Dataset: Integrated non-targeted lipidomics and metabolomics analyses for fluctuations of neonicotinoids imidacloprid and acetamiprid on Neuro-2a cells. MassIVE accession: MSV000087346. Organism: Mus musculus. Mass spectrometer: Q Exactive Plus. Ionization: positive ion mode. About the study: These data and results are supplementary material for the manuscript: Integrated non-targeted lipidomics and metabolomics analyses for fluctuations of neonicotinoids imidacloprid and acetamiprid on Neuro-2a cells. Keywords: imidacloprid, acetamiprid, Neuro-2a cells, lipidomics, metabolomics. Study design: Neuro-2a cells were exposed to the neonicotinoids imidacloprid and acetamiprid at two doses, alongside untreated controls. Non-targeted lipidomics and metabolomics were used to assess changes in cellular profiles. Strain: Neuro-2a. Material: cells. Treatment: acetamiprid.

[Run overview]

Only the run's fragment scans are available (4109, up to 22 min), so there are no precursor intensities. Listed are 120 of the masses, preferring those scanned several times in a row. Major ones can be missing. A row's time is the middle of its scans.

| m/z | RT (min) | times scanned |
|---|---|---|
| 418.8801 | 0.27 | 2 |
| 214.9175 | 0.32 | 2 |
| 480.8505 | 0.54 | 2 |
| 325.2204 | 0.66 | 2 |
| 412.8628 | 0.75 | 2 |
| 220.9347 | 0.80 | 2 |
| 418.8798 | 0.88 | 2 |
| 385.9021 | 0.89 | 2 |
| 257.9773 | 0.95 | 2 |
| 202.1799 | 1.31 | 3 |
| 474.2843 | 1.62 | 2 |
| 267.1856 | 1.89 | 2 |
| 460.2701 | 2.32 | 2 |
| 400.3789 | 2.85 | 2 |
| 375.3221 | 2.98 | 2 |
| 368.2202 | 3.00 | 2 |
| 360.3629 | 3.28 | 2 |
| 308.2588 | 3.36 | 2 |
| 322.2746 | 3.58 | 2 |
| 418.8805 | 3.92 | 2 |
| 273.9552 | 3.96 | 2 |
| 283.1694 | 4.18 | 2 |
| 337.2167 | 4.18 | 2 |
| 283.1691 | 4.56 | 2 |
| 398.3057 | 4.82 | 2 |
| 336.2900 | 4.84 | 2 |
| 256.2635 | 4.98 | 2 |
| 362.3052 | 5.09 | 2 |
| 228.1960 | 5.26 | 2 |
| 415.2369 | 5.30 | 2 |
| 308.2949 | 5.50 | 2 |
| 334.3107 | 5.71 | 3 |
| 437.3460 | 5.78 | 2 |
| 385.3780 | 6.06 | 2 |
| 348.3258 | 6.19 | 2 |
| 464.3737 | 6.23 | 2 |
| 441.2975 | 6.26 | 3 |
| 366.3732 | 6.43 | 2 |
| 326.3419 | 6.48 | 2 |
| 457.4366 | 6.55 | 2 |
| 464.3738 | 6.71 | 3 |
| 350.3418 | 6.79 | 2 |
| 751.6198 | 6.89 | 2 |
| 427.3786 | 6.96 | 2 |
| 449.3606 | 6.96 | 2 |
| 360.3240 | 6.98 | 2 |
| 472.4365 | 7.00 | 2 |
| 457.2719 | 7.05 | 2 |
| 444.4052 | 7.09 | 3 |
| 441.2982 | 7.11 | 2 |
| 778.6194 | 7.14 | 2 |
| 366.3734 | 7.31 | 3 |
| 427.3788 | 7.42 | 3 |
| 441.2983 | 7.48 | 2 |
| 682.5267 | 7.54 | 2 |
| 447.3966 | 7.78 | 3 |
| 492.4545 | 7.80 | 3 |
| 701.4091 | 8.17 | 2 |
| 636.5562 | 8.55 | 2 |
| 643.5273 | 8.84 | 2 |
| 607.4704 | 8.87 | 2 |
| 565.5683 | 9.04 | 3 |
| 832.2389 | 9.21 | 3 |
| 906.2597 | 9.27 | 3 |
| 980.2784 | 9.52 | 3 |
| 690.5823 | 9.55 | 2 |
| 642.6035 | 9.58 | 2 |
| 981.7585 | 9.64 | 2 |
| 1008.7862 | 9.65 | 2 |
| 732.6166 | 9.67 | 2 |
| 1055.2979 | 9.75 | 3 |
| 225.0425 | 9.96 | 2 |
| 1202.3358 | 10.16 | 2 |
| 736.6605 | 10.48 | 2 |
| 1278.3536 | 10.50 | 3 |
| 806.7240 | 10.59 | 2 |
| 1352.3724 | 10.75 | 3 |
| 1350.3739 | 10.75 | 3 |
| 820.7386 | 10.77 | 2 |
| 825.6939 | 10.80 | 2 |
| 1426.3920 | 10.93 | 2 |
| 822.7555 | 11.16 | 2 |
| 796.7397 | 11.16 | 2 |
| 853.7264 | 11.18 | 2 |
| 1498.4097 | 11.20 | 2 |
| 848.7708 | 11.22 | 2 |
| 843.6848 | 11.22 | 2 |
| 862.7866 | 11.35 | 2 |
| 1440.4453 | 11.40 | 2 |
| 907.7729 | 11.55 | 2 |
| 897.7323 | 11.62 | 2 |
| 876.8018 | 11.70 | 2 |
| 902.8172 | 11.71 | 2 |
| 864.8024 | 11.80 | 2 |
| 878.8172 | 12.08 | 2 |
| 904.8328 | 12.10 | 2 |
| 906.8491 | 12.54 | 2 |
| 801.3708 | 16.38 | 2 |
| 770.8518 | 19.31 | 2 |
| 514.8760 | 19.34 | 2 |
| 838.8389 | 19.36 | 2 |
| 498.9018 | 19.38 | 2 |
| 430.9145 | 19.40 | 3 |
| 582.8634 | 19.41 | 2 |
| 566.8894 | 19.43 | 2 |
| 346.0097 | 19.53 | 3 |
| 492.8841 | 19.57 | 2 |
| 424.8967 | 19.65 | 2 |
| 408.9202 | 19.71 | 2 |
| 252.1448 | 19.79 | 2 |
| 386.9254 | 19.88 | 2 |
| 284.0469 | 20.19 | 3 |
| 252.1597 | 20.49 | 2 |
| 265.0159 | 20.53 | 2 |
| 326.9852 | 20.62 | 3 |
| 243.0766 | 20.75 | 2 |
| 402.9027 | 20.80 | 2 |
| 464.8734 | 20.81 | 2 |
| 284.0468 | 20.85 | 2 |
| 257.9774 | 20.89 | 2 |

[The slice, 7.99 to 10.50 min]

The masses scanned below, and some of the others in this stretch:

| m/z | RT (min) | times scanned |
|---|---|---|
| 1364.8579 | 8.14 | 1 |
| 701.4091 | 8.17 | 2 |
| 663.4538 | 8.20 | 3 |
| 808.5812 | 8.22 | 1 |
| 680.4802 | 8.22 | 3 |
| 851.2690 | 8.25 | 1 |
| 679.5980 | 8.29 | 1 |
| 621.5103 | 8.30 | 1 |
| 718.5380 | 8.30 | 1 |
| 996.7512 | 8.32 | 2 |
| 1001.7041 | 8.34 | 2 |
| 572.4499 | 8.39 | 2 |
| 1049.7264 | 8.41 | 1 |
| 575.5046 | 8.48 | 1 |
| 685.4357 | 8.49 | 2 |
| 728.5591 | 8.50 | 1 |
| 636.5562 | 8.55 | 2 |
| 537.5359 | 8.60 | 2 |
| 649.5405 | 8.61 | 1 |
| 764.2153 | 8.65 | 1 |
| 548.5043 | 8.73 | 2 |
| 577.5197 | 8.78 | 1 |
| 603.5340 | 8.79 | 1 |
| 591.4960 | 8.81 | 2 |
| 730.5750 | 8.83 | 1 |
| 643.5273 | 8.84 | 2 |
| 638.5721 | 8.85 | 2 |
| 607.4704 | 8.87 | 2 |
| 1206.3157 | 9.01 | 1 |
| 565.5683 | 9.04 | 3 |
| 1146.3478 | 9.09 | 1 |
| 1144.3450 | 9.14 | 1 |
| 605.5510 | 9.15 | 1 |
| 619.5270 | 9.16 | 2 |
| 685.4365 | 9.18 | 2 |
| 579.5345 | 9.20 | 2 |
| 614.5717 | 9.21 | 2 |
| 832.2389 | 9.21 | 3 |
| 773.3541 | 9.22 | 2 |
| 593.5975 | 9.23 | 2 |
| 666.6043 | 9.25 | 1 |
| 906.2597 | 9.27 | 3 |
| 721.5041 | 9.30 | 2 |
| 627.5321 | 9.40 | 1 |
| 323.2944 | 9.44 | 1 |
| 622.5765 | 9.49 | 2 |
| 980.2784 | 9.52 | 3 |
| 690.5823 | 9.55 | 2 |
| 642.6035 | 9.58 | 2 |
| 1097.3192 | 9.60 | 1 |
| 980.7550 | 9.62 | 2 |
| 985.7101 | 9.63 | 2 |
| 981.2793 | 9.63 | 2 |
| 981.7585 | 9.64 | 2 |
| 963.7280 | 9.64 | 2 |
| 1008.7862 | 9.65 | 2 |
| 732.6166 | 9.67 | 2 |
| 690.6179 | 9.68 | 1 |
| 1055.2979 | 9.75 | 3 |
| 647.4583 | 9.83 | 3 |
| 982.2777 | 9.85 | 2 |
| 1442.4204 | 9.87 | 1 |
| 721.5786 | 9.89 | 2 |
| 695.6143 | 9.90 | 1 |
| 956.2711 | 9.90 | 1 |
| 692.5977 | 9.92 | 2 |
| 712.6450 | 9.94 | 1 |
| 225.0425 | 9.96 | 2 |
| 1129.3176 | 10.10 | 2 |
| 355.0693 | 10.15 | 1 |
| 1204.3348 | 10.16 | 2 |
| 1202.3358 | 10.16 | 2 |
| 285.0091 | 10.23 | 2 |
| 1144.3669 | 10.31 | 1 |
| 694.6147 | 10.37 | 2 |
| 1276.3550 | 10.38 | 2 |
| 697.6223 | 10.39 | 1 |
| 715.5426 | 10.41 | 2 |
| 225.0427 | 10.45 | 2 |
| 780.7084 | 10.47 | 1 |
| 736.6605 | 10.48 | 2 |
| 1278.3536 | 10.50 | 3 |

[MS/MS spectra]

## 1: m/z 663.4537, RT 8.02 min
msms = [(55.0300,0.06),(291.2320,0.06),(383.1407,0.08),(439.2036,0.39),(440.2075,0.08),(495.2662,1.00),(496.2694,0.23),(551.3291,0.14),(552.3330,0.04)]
[M+H]+ of C42H63O4P, probably Tris(2,4-di-tert-butylphenyl)phosphate, CC(C)(C)c1ccc(OP(=O)(Oc2ccc(C(C)(C)C)cc2C(C)(C)C)Oc2ccc(C(C)(C)C)cc2C(C)(C)C)c(C(C)(C)C)c1. Class: Organic phosphoric acids and derivatives.
Assigned peaks: 383.1407: C22H24O4P+; 439.2036: C26H32O4P+; 495.2662: C30H40O4P+; 551.3291: C34H48O4P+
Chance of each structure for C42H63O4P [M+H]+: Tris(2,4-di-tert-butylphenyl)phosphate, CC(C)(C)c1ccc(OP(=O)(Oc2ccc(C(C)(C)C)cc2C(C)(C)C)Oc2ccc(C(C)(C)C)cc2C(C)(C)C)c(C(C)(C)C)c1: 81%; something else: 19%

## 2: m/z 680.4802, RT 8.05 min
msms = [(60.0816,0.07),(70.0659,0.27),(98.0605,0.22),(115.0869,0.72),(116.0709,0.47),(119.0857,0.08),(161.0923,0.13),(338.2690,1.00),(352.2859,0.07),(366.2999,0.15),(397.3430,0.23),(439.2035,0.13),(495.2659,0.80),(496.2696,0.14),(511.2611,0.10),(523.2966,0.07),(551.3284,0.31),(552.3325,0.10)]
Ion formula probably C42H67NO4P+. This ion alone may not settle the call.

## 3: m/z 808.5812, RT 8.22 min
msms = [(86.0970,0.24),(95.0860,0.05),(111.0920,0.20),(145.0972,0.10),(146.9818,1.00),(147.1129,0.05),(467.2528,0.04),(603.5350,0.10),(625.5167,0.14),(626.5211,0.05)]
C44H84NO8P, [M+Na]+: PC 36:2 or an isomer (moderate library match). Sum composition; the individual chains are not resolved. Belongs to phosphatidylcholine.
Assigned peaks: 86.0970: C5H12N+; 95.0860: C7H11+; 146.9818: C2H5NaO4P+

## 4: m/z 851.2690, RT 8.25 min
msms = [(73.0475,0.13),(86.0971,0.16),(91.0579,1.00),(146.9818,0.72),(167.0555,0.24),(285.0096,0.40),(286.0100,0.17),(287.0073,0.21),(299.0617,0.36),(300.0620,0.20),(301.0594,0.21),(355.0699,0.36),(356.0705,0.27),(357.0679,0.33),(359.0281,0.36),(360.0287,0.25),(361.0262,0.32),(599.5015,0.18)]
By mass alone: 86.0971 C5H12N+.

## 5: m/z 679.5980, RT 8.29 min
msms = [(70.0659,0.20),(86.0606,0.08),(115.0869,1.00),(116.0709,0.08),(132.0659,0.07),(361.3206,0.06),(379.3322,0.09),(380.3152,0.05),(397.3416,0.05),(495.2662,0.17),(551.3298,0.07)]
Likely formula C41H78N2O5 ([M+H]+, ion C41H79N2O5+). Class: Carboxylic acids and derivatives.
Assigned peaks: 70.0659: C4H8N+; 86.0606: C4H8NO+; 115.0869: C5H11N2O+; 116.0709: C5H10NO2+; 132.0659: C5H10NO3+; 379.3322: C23H43N2O2+
Chance of each structure for C41H78N2O5 [M+H]+: CCCCCCCCC=CCCCCCCCC(=O)OC(CCCCCCCCC)CCCCCCCC(=O)NC(CCCN)C(=O)O: 8%; CCCCCCCCC=CCCCCCCCC(=O)OC(CCCCCCCCCCCCCCC)CC(=O)NC(CCCN)C(=O)O (in silico): 8%; CCCCCCCCC=CCCCCCCCC(=O)OC(CCCCCC)CCCCCCCCCCC(=O)NC(CCCN)C(=O)O (in silico): 4%; CCCCCCCCCCC=CCCCC(CCCCCCCC(=O)NC(CCCN)C(=O)O)OC(=O)CCCCCCCCCCC: 3%; something else: 77%

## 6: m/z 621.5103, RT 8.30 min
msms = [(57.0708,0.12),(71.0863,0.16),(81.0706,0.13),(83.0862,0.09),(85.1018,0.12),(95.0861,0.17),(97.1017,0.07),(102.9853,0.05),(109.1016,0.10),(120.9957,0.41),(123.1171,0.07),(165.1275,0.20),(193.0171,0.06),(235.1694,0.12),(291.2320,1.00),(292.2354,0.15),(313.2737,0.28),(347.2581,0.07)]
Likely formula C38H68O6 ([M+H]+, ion C38H69O6+).
Assigned peaks: 57.0708: C4H9+; 71.0863: C5H11+; 81.0706: C6H9+; 83.0862: C6H11+; 85.1018: C6H13+; 95.0861: C7H11+; 97.1017: C7H13+; 109.1016: C8H13+; 165.1275: C11H17O+; 235.1694: C15H23O2+; 291.2320: C19H31O2+; 313.2737: C19H37O3+; 347.2581: C22H35O3+

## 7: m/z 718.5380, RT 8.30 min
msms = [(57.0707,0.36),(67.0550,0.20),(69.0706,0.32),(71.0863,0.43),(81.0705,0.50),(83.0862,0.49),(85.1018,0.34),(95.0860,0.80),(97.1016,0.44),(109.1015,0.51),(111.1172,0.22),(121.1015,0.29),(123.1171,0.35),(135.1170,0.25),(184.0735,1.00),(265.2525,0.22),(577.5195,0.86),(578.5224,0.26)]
Ion formula C39H77NO8P+; adduct and structure open. Class: Glycerophospholipids.
Assigned peaks: 57.0707: C4H9+; 67.0550: C5H7+; 69.0706: C5H9+; 71.0863: C5H11+; 81.0705: C6H9+; 83.0862: C6H11+; 85.1018: C6H13+; 95.0860: C7H11+; 97.1016: C7H13+; 109.1015: C8H13+; 111.1172: C8H15+; 121.1015: C9H13+; 135.1170: C10H15+; 184.0735: C5H15NO4P+; 265.2525: C18H33O+; 577.5195: C37H69O4+

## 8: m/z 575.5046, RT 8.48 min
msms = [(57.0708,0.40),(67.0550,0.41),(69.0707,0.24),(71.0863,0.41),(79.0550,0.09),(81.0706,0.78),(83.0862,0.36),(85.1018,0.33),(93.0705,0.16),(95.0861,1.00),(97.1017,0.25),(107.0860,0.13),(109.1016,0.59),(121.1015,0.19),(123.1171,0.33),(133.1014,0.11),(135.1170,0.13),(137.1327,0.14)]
Ion formula C37H67O4+; adduct and structure open. Class: Glycerolipids.
Assigned peaks: 57.0708: C4H9+; 67.0550: C5H7+; 69.0707: C5H9+; 71.0863: C5H11+; 79.0550: C6H7+; 81.0706: C6H9+; 83.0862: C6H11+; 85.1018: C6H13+; 93.0705: C7H9+; 95.0861: C7H11+; 97.1017: C7H13+; 107.0860: C8H11+; 109.1016: C8H13+; 121.1015: C9H13+; 133.1014: C10H13+; 135.1170: C10H15+; 137.1327: C10H17+

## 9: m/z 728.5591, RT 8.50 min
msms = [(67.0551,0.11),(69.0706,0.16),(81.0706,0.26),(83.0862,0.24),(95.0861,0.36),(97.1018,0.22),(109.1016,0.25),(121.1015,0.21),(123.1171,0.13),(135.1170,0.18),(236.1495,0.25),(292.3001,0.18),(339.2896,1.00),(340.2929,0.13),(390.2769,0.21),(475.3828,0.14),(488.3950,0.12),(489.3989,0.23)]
Ion formula C41H79NO7P+; adduct and structure open. Class: Glycerophospholipids.
Assigned peaks: 67.0551: C5H7+; 69.0706: C5H9+; 81.0706: C6H9+; 83.0862: C6H11+; 95.0861: C7H11+; 97.1018: C7H13+; 109.1016: C8H13+; 121.1015: C9H13+; 135.1170: C10H15+; 292.3001: C20H38N+; 339.2896: C21H39O3+; 390.2769: C20H41NO4P+

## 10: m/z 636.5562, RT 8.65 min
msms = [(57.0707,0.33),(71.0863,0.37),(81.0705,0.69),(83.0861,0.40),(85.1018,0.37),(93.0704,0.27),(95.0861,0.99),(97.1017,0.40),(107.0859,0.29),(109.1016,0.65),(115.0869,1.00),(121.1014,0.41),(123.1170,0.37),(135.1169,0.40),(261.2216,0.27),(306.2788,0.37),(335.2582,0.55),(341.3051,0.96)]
Ion formula C39H74NO5+; adduct and structure open. Class: Glycerolipids.
Assigned peaks: 57.0707: C4H9+; 71.0863: C5H11+; 81.0705: C6H9+; 83.0861: C6H11+; 85.1018: C6H13+; 93.0704: C7H9+; 95.0861: C7H11+; 97.1017: C7H13+; 107.0859: C8H11+; 109.1016: C8H13+; 121.1014: C9H13+; 135.1169: C10H15+; 261.2216: C18H29O+; 335.2582: C21H35O3+; 341.3051: C21H41O3+

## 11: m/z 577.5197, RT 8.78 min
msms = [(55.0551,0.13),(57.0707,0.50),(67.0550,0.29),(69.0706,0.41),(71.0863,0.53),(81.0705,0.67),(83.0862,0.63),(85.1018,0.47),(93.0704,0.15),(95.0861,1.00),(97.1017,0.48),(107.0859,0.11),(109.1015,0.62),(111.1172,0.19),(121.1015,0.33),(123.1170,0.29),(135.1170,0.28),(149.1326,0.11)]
Ion formula C37H69O4+; adduct and structure open. Class: Glycerolipids.
Assigned peaks: 55.0551: C4H7+; 57.0707: C4H9+; 67.0550: C5H7+; 69.0706: C5H9+; 71.0863: C5H11+; 81.0705: C6H9+; 83.0862: C6H11+; 85.1018: C6H13+; 93.0704: C7H9+; 95.0861: C7H11+; 97.1017: C7H13+; 107.0859: C8H11+; 109.1015: C8H13+; 111.1172: C8H15+; 121.1015: C9H13+; 135.1170: C10H15+; 149.1326: C11H17+

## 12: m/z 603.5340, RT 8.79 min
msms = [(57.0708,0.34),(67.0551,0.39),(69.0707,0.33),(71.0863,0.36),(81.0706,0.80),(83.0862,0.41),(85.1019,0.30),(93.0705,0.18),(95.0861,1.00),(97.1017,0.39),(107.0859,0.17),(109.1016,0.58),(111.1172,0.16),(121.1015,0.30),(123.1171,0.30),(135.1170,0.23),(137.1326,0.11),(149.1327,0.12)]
Ion formula C37H72NaO4+; adduct and structure open. This ion alone may not settle the call.
Assigned peaks: 57.0708: C4H9+; 67.0551: C5H7+; 69.0707: C5H9+; 71.0863: C5H11+; 81.0706: C6H9+; 83.0862: C6H11+; 85.1019: C6H13+; 93.0705: C7H9+; 95.0861: C7H11+; 97.1017: C7H13+; 107.0859: C8H11+; 109.1016: C8H13+; 111.1172: C8H15+; 121.1015: C9H13+; 135.1170: C10H15+; 137.1326: C10H17+; 149.1327: C11H17+

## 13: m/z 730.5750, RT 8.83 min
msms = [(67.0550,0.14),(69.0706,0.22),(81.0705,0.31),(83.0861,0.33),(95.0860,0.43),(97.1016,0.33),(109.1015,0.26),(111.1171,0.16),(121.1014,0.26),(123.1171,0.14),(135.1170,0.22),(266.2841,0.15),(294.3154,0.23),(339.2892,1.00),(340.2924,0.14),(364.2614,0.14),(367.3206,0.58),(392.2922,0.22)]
Ion formula C41H81NO7P+; adduct and structure open. Class: Glycerophospholipids.
Assigned peaks: 67.0550: C5H7+; 69.0706: C5H9+; 81.0705: C6H9+; 83.0861: C6H11+; 95.0860: C7H11+; 97.1016: C7H13+; 109.1015: C8H13+; 111.1171: C8H15+; 121.1014: C9H13+; 135.1170: C10H15+; 266.2841: C18H36N+; 294.3154: C20H40N+; 339.2892: C21H39O3+; 364.2614: C18H39NO4P+; 367.3206: C23H43O3+; 392.2922: C20H43NO4P+

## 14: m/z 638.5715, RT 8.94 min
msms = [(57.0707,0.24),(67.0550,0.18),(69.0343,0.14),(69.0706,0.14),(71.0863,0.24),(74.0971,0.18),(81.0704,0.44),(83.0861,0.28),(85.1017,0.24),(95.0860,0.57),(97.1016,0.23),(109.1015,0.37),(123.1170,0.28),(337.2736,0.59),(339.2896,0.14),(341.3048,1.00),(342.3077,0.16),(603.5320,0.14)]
Ion formula C39H76NO5+; adduct and structure open. Class: Glycerolipids.
Assigned peaks: 57.0707: C4H9+; 67.0550: C5H7+; 69.0343: C4H5O+; 69.0706: C5H9+; 71.0863: C5H11+; 81.0704: C6H9+; 83.0861: C6H11+; 85.1017: C6H13+; 95.0860: C7H11+; 97.1016: C7H13+; 109.1015: C8H13+; 337.2736: C21H37O3+; 339.2896: C21H39O3+; 341.3048: C21H41O3+

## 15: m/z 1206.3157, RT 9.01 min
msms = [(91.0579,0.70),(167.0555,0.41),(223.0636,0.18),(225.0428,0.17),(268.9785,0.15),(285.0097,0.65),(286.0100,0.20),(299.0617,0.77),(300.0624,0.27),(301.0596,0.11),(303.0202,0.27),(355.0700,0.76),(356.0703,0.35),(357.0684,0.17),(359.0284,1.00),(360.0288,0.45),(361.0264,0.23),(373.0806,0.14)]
Reads as siloxane background ion.

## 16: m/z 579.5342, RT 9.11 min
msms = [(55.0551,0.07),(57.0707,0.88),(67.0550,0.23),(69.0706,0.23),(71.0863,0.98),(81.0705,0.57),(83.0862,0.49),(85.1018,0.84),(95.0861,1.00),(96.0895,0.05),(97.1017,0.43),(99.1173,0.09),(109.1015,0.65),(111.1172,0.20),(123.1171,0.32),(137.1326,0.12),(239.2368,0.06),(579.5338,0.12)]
Ion formula C37H71O4+; adduct and structure open. Class: Glycerolipids.
Assigned peaks: 55.0551: C4H7+; 57.0707: C4H9+; 67.0550: C5H7+; 69.0706: C5H9+; 71.0863: C5H11+; 81.0705: C6H9+; 83.0862: C6H11+; 85.1018: C6H13+; 95.0861: C7H11+; 97.1017: C7H13+; 99.1173: C7H15+; 109.1015: C8H13+; 111.1172: C8H15+; 137.1326: C10H17+; 239.2368: C16H31O+; 579.5338: C37H71O4+ (precursor)

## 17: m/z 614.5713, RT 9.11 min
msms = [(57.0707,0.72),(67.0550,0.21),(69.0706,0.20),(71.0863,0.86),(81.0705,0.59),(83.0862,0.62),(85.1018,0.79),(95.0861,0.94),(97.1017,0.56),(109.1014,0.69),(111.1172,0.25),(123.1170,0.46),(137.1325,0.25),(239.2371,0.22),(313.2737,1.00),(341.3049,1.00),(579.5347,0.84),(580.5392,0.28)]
Lipid: DG 16:0_18:0 (C37H72O5, [M+NH4]+).
Assigned peaks: 57.0707: C4H9+; 67.0550: C5H7+; 69.0706: C5H9+; 71.0863: C5H11+; 81.0705: C6H9+; 83.0862: C6H11+; 85.1018: C6H13+; 95.0861: C7H11+; 97.1017: C7H13+; 109.1014: C8H13+; 111.1172: C8H15+; 137.1325: C10H17+; 239.2371: C16H31O+; 313.2737: C19H37O3+; 341.3049: C21H41O3+; 579.5347: C37H71O4+ (loss of H2O + NH3)

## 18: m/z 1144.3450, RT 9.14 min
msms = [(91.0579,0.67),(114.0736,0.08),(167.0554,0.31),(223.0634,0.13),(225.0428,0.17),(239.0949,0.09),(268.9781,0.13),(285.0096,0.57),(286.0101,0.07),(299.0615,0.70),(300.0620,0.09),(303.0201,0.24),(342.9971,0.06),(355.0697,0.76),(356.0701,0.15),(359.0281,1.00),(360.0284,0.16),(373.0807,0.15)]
Reads as siloxane background ion.

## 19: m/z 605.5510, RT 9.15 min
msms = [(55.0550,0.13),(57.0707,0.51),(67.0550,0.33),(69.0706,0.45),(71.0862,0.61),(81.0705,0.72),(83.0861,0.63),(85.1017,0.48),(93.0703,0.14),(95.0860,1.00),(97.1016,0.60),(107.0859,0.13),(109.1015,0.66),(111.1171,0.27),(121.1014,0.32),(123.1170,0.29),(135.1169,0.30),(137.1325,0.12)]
Ion formula C39H73O4+; adduct and structure open. Class: Glycerolipids.
Assigned peaks: 55.0550: C4H7+; 57.0707: C4H9+; 67.0550: C5H7+; 69.0706: C5H9+; 71.0862: C5H11+; 81.0705: C6H9+; 83.0861: C6H11+; 85.1017: C6H13+; 93.0703: C7H9+; 95.0860: C7H11+; 97.1016: C7H13+; 107.0859: C8H11+; 109.1015: C8H13+; 111.1171: C8H15+; 121.1014: C9H13+; 135.1169: C10H15+; 137.1325: C10H17+

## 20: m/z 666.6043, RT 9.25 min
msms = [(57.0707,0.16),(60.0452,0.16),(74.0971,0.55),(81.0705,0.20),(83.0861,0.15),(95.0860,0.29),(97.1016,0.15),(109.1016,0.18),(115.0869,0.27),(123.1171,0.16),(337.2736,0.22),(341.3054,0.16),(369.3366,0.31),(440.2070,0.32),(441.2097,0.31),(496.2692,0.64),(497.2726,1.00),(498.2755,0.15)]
Ion formula C41H80NO5+; adduct and structure open. Class: Glycerolipids.
Assigned peaks: 57.0707: C4H9+; 81.0705: C6H9+; 83.0861: C6H11+; 95.0860: C7H11+; 97.1016: C7H13+; 109.1016: C8H13+; 337.2736: C21H37O3+; 341.3054: C21H41O3+; 369.3366: C23H45O3+

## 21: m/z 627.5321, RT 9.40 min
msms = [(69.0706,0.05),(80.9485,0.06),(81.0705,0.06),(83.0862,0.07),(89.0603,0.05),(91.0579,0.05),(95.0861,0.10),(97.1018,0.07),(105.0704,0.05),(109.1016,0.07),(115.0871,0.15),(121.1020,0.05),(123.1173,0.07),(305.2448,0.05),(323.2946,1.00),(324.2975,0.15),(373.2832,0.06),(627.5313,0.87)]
Likely formula C39H72O4 ([M+Na]+, ion C39H72NaO4+). Class: Fatty Acyls.
Assigned peaks: 69.0706: C5H9+; 81.0705: C6H9+; 83.0862: C6H11+; 95.0861: C7H11+; 97.1018: C7H13+; 105.0704: C8H9+; 109.1016: C8H13+; 121.1020: C9H13+; 323.2946: C21H39O2+; 627.5313: C39H72NaO4+ (precursor)

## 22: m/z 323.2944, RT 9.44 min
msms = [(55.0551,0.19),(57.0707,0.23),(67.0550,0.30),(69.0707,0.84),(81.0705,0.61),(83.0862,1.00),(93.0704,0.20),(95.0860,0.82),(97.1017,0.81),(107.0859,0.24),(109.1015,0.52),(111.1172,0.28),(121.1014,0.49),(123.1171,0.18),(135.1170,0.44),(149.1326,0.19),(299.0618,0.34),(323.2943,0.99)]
Ion formula C21H39O2+; adduct and structure open. Possibly formed in the source.
Assigned peaks: 55.0551: C4H7+; 57.0707: C4H9+; 67.0550: C5H7+; 69.0707: C5H9+; 81.0705: C6H9+; 83.0862: C6H11+; 93.0704: C7H9+; 95.0860: C7H11+; 97.1017: C7H13+; 107.0859: C8H11+; 109.1015: C8H13+; 111.1172: C8H15+; 121.1014: C9H13+; 135.1170: C10H15+; 149.1326: C11H17+; 323.2943: C21H39O2+ (precursor)

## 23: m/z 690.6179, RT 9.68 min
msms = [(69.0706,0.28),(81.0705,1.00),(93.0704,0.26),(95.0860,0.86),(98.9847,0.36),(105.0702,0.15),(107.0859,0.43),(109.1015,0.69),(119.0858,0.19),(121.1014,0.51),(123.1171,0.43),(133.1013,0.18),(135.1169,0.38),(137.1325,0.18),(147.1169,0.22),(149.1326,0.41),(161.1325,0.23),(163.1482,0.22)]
Precursor ion composition C47H80NO2+; no structure assigned.
Assigned peaks: 69.0706: C5H9+; 81.0705: C6H9+; 93.0704: C7H9+; 95.0860: C7H11+; 105.0702: C8H9+; 107.0859: C8H11+; 109.1015: C8H13+; 119.0858: C9H11+; 121.1014: C9H13+; 133.1013: C10H13+; 135.1169: C10H15+; 137.1325: C10H17+; 147.1169: C11H15+; 149.1326: C11H17+; 161.1325: C12H17+; 163.1482: C12H19+

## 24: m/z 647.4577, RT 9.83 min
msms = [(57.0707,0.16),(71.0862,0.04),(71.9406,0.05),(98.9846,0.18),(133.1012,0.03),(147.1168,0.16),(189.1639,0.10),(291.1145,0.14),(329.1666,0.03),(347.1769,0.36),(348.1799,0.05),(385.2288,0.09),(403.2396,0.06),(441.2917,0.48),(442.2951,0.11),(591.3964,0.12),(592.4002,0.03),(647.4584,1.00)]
Likely formula C42H63O3P ([M+H]+, ion C42H64O3P+). Class: Benzene and substituted derivatives.
Assigned peaks: 57.0707: C4H9+; 71.0862: C5H11+; 133.1012: C10H13+; 147.1168: C11H15+; 189.1639: C14H21+; 291.1145: C16H20O3P+; 347.1769: C20H28O3P+; 403.2396: C24H36O3P+; 591.3964: C38H56O3P+ (loss of C4H8); 647.4584: C42H64O3P+ (precursor)

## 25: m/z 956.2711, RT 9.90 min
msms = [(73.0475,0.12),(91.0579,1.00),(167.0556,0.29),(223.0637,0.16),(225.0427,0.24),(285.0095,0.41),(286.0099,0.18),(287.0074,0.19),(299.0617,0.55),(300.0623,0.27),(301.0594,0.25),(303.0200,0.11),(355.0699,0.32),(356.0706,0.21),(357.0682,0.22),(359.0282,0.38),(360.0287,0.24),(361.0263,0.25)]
No annotation.

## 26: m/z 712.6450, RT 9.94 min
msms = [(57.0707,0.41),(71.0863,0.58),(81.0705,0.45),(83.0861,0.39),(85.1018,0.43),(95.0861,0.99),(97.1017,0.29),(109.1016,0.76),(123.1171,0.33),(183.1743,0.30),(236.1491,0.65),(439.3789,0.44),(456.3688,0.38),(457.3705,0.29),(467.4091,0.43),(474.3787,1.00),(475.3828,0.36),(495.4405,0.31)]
Ion formula C43H86NO6+; adduct and structure open. Class: Glycerolipids.
Assigned peaks: 57.0707: C4H9+; 71.0863: C5H11+; 81.0705: C6H9+; 83.0861: C6H11+; 85.1018: C6H13+; 95.0861: C7H11+; 97.1017: C7H13+; 109.1016: C8H13+; 183.1743: C12H23O+; 236.1491: C10H22NO5+; 439.3789: C27H51O4+; 456.3688: C26H50NO5+; 467.4091: C29H55O4+; 474.3787: C26H52NO6+; 495.4405: C31H59O4+

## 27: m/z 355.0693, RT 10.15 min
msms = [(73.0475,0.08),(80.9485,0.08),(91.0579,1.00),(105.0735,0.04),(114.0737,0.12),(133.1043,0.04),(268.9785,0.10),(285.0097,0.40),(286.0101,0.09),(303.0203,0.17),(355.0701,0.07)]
Reads as siloxane background ion.

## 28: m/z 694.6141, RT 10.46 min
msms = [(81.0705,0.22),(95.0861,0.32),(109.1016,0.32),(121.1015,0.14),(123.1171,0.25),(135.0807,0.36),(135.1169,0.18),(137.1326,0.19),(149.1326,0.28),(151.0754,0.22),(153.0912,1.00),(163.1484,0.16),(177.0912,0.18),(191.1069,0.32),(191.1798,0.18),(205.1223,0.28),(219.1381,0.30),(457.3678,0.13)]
Likely formula C46H76O3 ([M+NH4]+, ion C46H80NO3+). Class: Prenol lipids.
Assigned peaks: 81.0705: C6H9+; 95.0861: C7H11+; 109.1016: C8H13+; 121.1015: C9H13+; 135.0807: C9H11O+; 135.1169: C10H15+; 137.1326: C10H17+; 149.1326: C11H17+; 151.0754: C9H11O2+; 153.0912: C9H13O2+; 163.1484: C12H19+; 177.0912: C11H13O2+; 191.1069: C12H15O2+; 191.1798: C14H23+; 205.1223: C13H17O2+; 219.1381: C14H19O2+; 457.3678: C30H49O3+
Chance of each structure for C46H76O3 [M+NH4]+: CCCCCCCCCCCCCCCCCC(=O)Oc1cc2c(c(C)c1C)OC(C)(CCC=C(C)CCC=C(C)CCC=C(C)C)CC2 (in silico): 11%; something else: 89%

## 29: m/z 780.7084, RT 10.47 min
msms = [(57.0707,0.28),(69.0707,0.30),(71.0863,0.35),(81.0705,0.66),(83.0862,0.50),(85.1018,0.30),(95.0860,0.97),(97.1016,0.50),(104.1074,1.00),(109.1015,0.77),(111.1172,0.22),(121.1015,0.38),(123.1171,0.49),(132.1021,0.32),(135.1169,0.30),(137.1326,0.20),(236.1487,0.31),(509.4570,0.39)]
Ion formula C48H94NO6+; adduct and structure open. Class: Glycerolipids.
Assigned peaks: 57.0707: C4H9+; 69.0707: C5H9+; 71.0863: C5H11+; 81.0705: C6H9+; 83.0862: C6H11+; 85.1018: C6H13+; 95.0860: C7H11+; 97.1016: C7H13+; 109.1015: C8H13+; 111.1172: C8H15+; 121.1015: C9H13+; 135.1169: C10H15+; 137.1326: C10H17+; 509.4570: C32H61O4+

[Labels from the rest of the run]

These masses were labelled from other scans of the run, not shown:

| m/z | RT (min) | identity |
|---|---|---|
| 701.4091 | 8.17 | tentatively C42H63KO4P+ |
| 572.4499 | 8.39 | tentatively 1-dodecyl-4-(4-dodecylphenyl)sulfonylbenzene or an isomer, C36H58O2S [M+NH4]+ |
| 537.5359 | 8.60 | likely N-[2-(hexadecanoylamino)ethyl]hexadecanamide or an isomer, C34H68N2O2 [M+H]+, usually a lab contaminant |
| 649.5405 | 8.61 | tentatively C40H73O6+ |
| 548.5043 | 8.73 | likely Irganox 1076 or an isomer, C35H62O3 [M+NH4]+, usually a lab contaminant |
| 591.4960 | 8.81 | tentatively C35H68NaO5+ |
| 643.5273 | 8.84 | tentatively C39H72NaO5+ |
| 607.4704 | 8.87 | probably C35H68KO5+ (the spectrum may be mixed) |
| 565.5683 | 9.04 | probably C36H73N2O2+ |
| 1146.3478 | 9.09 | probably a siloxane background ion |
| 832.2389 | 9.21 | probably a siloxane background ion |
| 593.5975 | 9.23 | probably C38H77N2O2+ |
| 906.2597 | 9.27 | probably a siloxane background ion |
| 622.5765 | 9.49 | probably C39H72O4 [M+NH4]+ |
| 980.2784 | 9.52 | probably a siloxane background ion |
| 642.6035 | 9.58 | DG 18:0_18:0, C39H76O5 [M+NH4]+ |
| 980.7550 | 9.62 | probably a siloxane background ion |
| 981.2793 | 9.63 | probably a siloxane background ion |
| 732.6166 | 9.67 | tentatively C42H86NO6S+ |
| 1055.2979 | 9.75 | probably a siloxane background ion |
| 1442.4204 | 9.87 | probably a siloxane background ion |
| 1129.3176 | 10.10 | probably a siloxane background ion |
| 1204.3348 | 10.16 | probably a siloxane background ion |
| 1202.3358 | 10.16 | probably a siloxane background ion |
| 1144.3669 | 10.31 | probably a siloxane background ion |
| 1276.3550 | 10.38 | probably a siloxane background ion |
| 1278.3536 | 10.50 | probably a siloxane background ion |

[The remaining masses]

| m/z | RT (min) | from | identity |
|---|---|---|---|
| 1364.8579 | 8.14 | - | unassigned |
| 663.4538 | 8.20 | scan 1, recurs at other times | likely Tris(2,4-di-tert-butylphenyl)phosphate, C42H63O4P [M+H]+, usually a lab contaminant (perhaps background, or a peak's tail) |
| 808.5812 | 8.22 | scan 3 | tentatively PC 36:2 or an isomer, C44H84NO8P [M+Na]+ |
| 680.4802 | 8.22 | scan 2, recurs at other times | tentatively C42H67NO4P+ (perhaps background, or a peak's tail) |
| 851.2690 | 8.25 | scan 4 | unassigned |
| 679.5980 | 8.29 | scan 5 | probably C41H78N2O5 [M+H]+ |
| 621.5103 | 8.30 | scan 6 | probably C38H68O6 [M+H]+ |
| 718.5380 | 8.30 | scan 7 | C39H77NO8P+ |
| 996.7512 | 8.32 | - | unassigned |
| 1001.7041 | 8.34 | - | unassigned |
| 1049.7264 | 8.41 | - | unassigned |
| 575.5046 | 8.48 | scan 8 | C37H67O4+ |
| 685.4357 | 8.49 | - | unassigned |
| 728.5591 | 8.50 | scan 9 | C41H79NO7P+ |
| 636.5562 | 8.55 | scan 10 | C39H74NO5+ |
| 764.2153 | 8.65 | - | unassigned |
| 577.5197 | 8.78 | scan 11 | C37H69O4+ |
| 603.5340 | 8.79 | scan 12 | probably C37H72NaO4+ |
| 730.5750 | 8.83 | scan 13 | C41H81NO7P+ |
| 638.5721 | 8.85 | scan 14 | C39H76NO5+ |
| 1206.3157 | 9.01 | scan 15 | probably a siloxane background ion |
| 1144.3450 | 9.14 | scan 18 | probably a siloxane background ion |
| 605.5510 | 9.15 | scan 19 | C39H73O4+ |
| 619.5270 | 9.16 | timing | probably [M+Na]+ of the molecule that gives 614.5717 (DG 16:0_18:0) |
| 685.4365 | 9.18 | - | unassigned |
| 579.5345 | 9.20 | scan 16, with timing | probably [M+H-H2O]+ of the molecule that gives 614.5717 (DG 16:0_18:0) |
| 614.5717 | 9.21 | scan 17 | DG 16:0_18:0, C37H72O5 [M+NH4]+ |
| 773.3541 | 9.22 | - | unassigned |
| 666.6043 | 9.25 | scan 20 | C41H80NO5+ |
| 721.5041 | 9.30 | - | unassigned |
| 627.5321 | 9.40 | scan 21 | probably C39H72O4 [M+Na]+ |
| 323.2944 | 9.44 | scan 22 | C21H39O2+ |
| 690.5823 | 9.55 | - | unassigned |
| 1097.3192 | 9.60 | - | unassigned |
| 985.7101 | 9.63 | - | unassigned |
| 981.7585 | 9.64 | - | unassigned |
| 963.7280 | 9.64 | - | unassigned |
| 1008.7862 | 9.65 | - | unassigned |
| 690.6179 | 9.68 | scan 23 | C47H80NO2+ |
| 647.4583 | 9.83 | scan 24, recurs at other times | probably C42H63O3P [M+H]+ (perhaps background, or a peak's tail) |
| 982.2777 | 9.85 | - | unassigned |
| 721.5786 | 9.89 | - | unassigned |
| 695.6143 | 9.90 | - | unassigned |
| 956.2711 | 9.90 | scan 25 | unassigned |
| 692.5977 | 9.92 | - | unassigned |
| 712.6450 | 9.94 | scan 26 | C43H86NO6+ |
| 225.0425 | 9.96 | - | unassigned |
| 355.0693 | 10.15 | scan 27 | probably a siloxane background ion |
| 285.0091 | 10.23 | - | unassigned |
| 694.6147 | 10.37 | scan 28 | probably C46H76O3 [M+NH4]+ |
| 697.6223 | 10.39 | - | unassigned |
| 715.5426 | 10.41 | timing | probably [M+K]+ of the molecule that gives 694.6147 (C46H76O3) |
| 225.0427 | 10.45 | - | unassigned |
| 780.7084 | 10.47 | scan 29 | C48H94NO6+ |
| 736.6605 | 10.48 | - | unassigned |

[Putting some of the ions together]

- At 9.21 min, 3 masses probably come from one molecule, DG 16:0_18:0 (C37H72O5): 614.5717 [M+NH4]+, 619.5270 [M+Na]+ and 579.5345 [M+H-H2O]+.
- At 10.37 min, 2 masses probably come from one molecule, C46H76O3: 694.6147 [M+NH4]+ and 715.5426 [M+K]+.